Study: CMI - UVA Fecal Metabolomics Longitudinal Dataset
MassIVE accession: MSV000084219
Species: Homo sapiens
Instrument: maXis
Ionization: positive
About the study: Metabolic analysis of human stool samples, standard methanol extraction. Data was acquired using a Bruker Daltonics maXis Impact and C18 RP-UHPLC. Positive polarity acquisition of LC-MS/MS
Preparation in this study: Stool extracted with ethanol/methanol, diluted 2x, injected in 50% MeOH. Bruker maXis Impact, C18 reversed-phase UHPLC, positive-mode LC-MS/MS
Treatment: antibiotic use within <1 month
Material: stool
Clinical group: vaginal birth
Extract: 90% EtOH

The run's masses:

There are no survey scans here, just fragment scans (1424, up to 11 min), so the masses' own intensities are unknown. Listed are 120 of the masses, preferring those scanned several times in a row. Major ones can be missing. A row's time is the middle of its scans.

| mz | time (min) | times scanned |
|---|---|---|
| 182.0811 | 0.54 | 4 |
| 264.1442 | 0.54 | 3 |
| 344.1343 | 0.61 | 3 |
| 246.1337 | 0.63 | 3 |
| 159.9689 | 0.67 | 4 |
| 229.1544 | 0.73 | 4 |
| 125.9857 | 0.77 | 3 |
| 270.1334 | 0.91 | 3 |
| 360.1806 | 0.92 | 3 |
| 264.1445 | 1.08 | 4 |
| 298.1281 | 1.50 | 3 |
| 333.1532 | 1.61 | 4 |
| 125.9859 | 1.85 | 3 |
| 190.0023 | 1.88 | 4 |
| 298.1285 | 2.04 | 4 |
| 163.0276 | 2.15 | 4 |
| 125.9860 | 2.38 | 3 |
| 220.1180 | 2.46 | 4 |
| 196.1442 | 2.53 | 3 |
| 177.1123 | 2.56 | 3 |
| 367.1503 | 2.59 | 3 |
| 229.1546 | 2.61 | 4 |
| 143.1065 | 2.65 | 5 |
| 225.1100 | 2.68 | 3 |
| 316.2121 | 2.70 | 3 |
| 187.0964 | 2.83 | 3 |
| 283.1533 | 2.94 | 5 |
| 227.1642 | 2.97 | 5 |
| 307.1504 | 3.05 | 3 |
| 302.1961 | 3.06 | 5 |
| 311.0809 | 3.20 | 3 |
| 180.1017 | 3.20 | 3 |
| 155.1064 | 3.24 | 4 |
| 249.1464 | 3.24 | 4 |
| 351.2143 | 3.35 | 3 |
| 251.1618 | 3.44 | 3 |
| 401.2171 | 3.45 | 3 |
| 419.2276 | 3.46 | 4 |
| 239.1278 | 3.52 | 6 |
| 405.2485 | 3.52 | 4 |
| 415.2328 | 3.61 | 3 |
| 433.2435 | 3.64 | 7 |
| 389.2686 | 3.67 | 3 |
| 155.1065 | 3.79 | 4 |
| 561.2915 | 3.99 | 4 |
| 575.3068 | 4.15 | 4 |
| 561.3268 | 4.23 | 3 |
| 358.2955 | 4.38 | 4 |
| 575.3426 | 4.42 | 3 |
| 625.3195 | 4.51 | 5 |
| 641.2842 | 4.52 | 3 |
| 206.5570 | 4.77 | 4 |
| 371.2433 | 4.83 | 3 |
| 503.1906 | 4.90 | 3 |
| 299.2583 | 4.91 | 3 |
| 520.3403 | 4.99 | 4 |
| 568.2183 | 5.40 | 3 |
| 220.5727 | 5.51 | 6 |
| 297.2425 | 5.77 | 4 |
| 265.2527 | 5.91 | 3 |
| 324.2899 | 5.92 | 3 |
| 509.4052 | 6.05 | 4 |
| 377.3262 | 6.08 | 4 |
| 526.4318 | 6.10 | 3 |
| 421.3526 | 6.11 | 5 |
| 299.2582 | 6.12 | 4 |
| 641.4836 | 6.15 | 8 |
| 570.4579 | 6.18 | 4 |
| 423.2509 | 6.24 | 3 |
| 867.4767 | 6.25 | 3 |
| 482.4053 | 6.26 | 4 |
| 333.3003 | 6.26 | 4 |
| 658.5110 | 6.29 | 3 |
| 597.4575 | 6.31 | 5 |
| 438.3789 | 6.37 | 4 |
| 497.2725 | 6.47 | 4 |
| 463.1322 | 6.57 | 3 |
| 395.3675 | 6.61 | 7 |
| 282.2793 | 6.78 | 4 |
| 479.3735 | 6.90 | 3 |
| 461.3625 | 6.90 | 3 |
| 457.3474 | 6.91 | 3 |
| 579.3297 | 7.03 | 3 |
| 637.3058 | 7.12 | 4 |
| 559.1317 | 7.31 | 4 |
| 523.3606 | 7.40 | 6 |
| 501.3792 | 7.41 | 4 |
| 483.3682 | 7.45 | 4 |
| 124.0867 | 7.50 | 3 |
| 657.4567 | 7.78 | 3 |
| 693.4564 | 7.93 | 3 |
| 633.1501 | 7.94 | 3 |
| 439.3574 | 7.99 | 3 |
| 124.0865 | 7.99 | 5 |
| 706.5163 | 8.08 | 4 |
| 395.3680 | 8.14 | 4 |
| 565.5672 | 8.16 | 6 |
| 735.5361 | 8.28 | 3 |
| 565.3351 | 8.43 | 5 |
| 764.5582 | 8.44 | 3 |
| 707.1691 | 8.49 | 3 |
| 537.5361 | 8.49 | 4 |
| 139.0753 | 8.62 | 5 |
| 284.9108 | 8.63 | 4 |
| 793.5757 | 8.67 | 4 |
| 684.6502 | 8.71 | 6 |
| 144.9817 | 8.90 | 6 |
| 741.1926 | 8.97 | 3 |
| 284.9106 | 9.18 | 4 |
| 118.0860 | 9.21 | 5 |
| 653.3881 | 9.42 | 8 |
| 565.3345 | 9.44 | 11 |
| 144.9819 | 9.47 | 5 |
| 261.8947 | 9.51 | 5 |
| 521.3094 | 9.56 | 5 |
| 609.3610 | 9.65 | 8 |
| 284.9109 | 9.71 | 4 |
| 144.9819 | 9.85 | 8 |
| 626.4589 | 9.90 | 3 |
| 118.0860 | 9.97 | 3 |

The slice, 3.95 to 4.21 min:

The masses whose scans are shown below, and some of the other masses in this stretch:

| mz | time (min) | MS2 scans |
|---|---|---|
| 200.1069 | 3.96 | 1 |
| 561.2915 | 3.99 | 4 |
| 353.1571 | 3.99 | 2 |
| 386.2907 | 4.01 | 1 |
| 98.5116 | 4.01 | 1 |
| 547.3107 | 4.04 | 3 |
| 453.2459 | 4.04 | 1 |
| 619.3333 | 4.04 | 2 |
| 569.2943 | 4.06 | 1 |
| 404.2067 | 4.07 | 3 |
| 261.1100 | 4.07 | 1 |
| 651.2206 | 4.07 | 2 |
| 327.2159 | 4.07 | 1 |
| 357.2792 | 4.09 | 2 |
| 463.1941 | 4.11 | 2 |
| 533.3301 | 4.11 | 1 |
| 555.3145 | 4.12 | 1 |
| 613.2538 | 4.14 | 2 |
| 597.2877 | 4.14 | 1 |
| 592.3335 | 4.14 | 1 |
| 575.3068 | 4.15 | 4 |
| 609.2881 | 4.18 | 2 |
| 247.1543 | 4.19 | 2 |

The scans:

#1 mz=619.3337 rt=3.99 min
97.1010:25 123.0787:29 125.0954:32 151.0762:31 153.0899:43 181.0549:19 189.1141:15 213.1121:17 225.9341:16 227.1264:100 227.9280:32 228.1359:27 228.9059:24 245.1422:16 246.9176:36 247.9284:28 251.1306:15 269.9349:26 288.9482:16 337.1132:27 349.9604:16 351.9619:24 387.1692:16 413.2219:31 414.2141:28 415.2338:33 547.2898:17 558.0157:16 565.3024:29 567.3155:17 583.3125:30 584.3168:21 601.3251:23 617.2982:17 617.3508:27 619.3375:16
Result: Losses from the precursor: 2 H2O to 583.3125, 3 H2O to 565.3024. By mass alone: 97.1010 C7H13+.

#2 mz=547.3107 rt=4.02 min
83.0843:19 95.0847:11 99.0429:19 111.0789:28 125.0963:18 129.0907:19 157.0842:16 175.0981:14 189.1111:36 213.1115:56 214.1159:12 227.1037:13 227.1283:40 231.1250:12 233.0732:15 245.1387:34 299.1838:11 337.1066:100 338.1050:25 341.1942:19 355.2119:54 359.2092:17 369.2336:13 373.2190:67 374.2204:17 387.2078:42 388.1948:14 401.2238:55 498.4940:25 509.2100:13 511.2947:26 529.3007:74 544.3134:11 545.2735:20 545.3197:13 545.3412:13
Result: Losses from the precursor: H2O to 529.3007. By mass alone: 125.0963 C8H13O+, 95.0847 C7H11+, 83.0843 C6H11+.

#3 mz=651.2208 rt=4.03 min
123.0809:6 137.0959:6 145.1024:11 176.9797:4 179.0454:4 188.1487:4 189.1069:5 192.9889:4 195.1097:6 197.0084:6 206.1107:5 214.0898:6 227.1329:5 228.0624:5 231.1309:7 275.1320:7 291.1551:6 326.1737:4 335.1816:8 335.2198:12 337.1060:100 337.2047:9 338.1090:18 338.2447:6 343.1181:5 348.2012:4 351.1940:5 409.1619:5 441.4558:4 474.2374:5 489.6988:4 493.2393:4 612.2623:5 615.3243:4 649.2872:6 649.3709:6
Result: Best ion formula, uncertain: C36H36NaO10+.
Assigned peaks: 123.0809 = C8H11O+; 137.0959 = C9H13O+; 179.0454 = C11H8NaO+; 197.0084 = C8H5O6+; 291.1551 = C15H24NaO4+; 343.1181 = C19H19O6+; 493.2393 = C33H33O4+

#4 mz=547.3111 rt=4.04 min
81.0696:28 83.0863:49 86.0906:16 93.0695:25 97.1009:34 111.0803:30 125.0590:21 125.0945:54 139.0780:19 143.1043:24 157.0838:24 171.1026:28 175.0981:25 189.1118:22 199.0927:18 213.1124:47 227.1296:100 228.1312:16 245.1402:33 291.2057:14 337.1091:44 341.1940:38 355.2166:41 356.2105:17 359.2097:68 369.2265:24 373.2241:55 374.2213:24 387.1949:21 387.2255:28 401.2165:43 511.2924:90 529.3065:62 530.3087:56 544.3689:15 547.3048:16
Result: By mass alone: 97.1009 C7H13+, 93.0695 C7H9+, 83.0863 C6H11+, 81.0696 C6H9+.

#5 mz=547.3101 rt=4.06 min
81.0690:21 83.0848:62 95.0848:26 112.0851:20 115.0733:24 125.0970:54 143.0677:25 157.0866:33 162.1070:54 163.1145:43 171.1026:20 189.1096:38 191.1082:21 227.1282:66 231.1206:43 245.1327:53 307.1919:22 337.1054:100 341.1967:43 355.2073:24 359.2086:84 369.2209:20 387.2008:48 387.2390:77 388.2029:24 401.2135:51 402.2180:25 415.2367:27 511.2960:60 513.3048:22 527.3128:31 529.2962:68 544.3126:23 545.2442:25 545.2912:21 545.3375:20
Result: Losses from the precursor: H2O to 529.2962. By mass alone: 95.0848 C7H11+, 83.0848 C6H11+, 81.0690 C6H9+.

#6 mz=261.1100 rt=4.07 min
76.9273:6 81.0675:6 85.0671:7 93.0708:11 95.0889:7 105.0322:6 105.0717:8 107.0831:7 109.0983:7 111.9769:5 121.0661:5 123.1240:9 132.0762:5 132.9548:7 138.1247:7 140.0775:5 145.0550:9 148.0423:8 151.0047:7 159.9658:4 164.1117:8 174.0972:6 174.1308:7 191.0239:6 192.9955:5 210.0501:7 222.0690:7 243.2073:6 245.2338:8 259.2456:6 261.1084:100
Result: Best ion formula, uncertain: C13H18NaO4+.

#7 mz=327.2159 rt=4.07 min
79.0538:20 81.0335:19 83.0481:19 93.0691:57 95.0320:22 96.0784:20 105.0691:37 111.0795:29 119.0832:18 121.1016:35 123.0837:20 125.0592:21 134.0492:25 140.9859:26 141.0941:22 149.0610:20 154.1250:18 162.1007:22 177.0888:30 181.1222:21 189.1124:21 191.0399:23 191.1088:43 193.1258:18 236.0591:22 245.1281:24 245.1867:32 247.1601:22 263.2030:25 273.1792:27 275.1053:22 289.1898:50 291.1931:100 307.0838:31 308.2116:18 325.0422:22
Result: Best ion formula, uncertain: C18H31O5+. Some main peaks are unassigned, so the spectrum may be mixed.

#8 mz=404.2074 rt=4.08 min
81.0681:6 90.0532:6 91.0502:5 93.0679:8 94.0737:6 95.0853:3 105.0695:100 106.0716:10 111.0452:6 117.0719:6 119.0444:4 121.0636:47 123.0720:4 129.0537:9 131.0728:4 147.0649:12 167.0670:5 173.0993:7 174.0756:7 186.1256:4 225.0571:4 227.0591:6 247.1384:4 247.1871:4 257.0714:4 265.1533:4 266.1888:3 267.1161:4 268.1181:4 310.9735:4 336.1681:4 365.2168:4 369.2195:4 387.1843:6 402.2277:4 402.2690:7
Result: Likely formula C23H25N5O2 ([M+H]+, ion C23H26N5O2+). This scan alone may not settle the call.
Assigned peaks: 91.0502 = C2H7N2O2+; 105.0695 = C8H9+; 121.0636 = C8H9O+; 257.0714 = C17H9N2O+; 336.1681 = C20H22N3O2+ (C3H4N2 lost)

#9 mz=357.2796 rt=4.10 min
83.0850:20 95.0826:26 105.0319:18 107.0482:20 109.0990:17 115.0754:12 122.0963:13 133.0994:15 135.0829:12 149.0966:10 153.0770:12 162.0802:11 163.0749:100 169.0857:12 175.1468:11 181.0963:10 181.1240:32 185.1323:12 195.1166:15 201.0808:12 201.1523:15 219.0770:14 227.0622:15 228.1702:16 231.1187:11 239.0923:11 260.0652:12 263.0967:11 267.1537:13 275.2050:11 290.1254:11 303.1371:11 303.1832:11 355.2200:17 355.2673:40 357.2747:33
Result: Best ion formula, uncertain: C24H37O2+. Some main peaks are unassigned, so the spectrum may be mixed.

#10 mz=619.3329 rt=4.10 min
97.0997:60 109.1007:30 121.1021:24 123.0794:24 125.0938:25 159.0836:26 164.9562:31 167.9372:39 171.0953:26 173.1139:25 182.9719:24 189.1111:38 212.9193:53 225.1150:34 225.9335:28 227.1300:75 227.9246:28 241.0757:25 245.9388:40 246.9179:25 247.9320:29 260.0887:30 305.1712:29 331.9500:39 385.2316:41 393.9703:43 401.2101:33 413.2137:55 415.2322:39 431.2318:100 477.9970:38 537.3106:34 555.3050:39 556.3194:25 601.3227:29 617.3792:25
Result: Losses from the precursor: H2O to 601.3227. By mass alone: 109.1007 C8H13+.

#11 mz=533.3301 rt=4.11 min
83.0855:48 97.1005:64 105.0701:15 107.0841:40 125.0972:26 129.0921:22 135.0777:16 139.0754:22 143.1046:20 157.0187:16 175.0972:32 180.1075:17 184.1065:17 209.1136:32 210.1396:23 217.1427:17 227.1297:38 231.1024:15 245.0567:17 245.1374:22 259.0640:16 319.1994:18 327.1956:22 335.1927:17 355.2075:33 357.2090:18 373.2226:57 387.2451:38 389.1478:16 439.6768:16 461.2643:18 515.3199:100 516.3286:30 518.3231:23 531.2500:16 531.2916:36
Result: Best ion formula, uncertain: C27H49O10+. This scan alone may not settle the call.

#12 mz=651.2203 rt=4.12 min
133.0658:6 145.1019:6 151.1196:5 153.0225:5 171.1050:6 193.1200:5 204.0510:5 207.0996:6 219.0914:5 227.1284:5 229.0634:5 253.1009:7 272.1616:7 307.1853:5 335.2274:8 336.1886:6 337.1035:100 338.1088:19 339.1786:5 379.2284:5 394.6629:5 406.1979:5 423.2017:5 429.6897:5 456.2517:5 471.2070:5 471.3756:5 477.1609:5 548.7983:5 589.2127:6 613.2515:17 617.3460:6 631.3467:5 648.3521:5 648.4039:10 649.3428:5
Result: Best ion formula, uncertain: C36H36NaO10+. This scan alone may not settle the call.
Assigned peaks: 193.1200 = C10H18NaO2+; 207.0996 = C10H16NaO3+; 227.1284 = C12H19O4+; 229.0634 = C17H9O+; 253.1009 = C20H13+; 337.1035 = C18H18NaO5+

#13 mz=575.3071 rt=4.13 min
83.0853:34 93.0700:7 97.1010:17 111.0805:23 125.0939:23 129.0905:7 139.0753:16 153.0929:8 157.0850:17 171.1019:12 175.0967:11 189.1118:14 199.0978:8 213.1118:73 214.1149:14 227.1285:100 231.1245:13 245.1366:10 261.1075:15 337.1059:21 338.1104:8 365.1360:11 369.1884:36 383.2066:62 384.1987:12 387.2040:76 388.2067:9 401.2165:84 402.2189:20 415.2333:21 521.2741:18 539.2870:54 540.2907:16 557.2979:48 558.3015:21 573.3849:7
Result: Best ion formula, uncertain: C28H47O12+.
Assigned peaks: 83.0853 = C6H11+; 93.0700 = C7H9+; 97.1010 = C7H13+; 111.0805 = C7H11O+; 129.0905 = C7H13O2+; 139.0753 = C8H11O2+; 157.0850 = C8H13O3+; 171.1019 = C9H15O3+; 175.0967 = C8H15O4+; 189.1118 = C9H17O4+; 213.1118 = C11H17O4+; 227.1285 = C12H19O4+; 245.1366 = C12H21O5+; 369.1884 = C19H29O7+; 383.2066 = C20H31O7+; 401.2165 = C20H33O8+; 415.2333 = C21H35O8+; 521.2741 = C28H41O9+ (3 H2O lost); 539.2870 = C28H43O10+ (2 H2O lost); 557.2979 = C28H45O11+ (H2O lost)

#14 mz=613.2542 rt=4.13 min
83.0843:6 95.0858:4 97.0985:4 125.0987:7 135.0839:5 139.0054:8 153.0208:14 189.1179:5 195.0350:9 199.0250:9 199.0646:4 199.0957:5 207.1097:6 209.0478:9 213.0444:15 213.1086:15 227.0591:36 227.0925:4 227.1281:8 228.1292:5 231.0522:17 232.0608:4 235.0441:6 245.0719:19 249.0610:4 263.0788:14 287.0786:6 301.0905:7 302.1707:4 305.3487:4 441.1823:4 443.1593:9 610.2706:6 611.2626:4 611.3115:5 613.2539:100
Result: By mass alone: 95.0858 C7H11+, 83.0843 C6H11+.

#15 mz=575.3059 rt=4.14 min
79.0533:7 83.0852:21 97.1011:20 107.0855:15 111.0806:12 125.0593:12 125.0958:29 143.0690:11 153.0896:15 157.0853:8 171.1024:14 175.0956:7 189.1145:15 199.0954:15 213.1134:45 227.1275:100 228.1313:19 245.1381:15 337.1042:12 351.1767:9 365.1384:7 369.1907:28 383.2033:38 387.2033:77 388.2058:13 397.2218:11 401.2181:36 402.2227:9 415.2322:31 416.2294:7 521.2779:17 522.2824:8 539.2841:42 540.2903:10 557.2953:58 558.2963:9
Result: Best ion formula, uncertain: C28H47O12+.
Assigned peaks: 79.0533 = C6H7+; 83.0852 = C6H11+; 97.1011 = C7H13+; 107.0855 = C8H11+; 111.0806 = C7H11O+; 125.0593 = C7H9O2+; 125.0958 = C8H13O+; 143.0690 = C7H11O3+; 153.0896 = C9H13O2+; 157.0853 = C8H13O3+; 175.0956 = C8H15O4+; 199.0954 = C10H15O4+; 227.1275 = C12H19O4+; 245.1381 = C12H21O5+; 369.1907 = C19H29O7+; 383.2033 = C20H31O7+; 397.2218 = C21H33O7+; 401.2181 = C20H33O8+; 415.2322 = C21H35O8+; 539.2841 = C28H43O10+ (2 H2O lost); 557.2953 = C28H45O11+ (H2O lost)

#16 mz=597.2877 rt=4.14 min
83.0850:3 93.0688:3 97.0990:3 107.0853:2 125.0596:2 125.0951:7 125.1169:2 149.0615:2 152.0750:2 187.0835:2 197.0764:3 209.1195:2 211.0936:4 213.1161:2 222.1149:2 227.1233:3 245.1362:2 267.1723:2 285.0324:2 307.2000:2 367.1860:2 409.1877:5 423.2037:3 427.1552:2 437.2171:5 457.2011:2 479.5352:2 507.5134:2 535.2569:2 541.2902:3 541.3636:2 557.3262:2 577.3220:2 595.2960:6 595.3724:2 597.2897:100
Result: Best ion formula, uncertain: C28H46NaO12+. Another ion of the same compound would help confirm this.

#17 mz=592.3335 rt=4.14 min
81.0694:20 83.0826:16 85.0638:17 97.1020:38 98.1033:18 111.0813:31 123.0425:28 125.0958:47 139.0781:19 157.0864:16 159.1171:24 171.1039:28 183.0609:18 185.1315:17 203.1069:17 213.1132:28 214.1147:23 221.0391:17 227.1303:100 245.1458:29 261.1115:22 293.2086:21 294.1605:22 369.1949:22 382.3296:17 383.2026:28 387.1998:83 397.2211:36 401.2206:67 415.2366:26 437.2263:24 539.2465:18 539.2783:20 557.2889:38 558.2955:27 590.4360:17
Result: Best ion formula, uncertain: C28H50NO12+.
Assigned peaks: 81.0694 = C6H9+; 85.0638 = C5H9O+; 97.1020 = C7H13+; 125.0958 = C8H13O+; 157.0864 = C8H13O3+; 159.1171 = C12H15+; 171.1039 = C12H13N+•; 185.1315 = C14H17+; 203.1069 = C13H15O2+; 213.1132 = C14H15NO+•; 227.1303 = C15H17NO+•; 261.1115 = C15H17O4+; 293.2086 = C18H29O3+; 294.1605 = C20H22O2+•; 382.3296 = C23H44NO3+; 387.1998 = C19H31O8+; 397.2211 = C21H33O7+

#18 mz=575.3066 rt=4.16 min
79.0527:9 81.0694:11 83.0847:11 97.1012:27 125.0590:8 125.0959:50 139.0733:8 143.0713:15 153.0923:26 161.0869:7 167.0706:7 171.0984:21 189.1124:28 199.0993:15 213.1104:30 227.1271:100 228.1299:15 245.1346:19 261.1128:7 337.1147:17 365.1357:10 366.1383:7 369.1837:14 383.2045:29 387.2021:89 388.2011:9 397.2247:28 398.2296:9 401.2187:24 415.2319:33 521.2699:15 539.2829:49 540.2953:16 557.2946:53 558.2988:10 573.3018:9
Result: Best ion formula, uncertain: C28H47O12+.
Assigned peaks: 81.0694 = C6H9+; 83.0847 = C6H11+; 97.1012 = C7H13+; 125.0590 = C7H9O2+; 125.0959 = C8H13O+; 167.0706 = C9H11O3+; 189.1124 = C9H17O4+; 213.1104 = C11H17O4+; 227.1271 = C12H19O4+; 261.1128 = C15H17O4+; 383.2045 = C20H31O7+; 387.2021 = C19H31O8+; 415.2319 = C21H35O8+; 521.2699 = C28H41O9+ (3 H2O lost); 539.2829 = C28H43O10+ (2 H2O lost); 557.2946 = C28H45O11+ (H2O lost)

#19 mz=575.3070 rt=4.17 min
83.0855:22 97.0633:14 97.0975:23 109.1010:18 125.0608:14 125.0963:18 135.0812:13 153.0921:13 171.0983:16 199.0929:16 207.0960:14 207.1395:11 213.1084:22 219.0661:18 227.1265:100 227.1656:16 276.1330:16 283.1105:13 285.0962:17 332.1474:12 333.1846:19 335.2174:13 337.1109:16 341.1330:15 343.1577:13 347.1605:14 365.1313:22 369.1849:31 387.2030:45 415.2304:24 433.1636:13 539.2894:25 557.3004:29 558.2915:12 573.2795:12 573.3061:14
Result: Best ion formula, uncertain: C28H47O12+. This scan alone may not settle the call.

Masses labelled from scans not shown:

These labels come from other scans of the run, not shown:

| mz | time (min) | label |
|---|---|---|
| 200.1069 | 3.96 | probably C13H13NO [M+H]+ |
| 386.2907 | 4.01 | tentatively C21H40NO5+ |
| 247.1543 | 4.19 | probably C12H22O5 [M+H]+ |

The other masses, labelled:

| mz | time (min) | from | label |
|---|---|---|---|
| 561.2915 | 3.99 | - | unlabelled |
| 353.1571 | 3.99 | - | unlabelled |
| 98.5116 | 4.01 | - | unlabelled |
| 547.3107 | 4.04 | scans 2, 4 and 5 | unlabelled |
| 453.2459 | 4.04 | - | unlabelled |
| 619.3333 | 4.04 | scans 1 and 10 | unlabelled |
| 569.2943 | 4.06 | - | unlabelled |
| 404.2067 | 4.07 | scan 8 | probably C23H25N5O2 [M+H]+ |
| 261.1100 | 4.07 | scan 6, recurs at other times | tentatively C13H18NaO4+ (perhaps background, or a peak's tail) |
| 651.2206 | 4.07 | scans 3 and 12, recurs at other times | tentatively C36H36NaO10+ (perhaps background, or a peak's tail) |
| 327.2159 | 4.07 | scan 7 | tentatively C18H31O5+ (the spectrum may be mixed) |
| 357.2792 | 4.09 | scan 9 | tentatively C24H37O2+ (the spectrum may be mixed) |
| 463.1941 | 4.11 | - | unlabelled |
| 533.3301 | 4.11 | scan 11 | tentatively C27H49O10+ |
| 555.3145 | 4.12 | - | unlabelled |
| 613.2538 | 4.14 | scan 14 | unlabelled |
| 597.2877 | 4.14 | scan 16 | tentatively C28H46NaO12+ |
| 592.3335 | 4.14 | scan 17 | tentatively C28H50NO12+ |
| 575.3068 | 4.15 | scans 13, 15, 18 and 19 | tentatively C28H47O12+ |
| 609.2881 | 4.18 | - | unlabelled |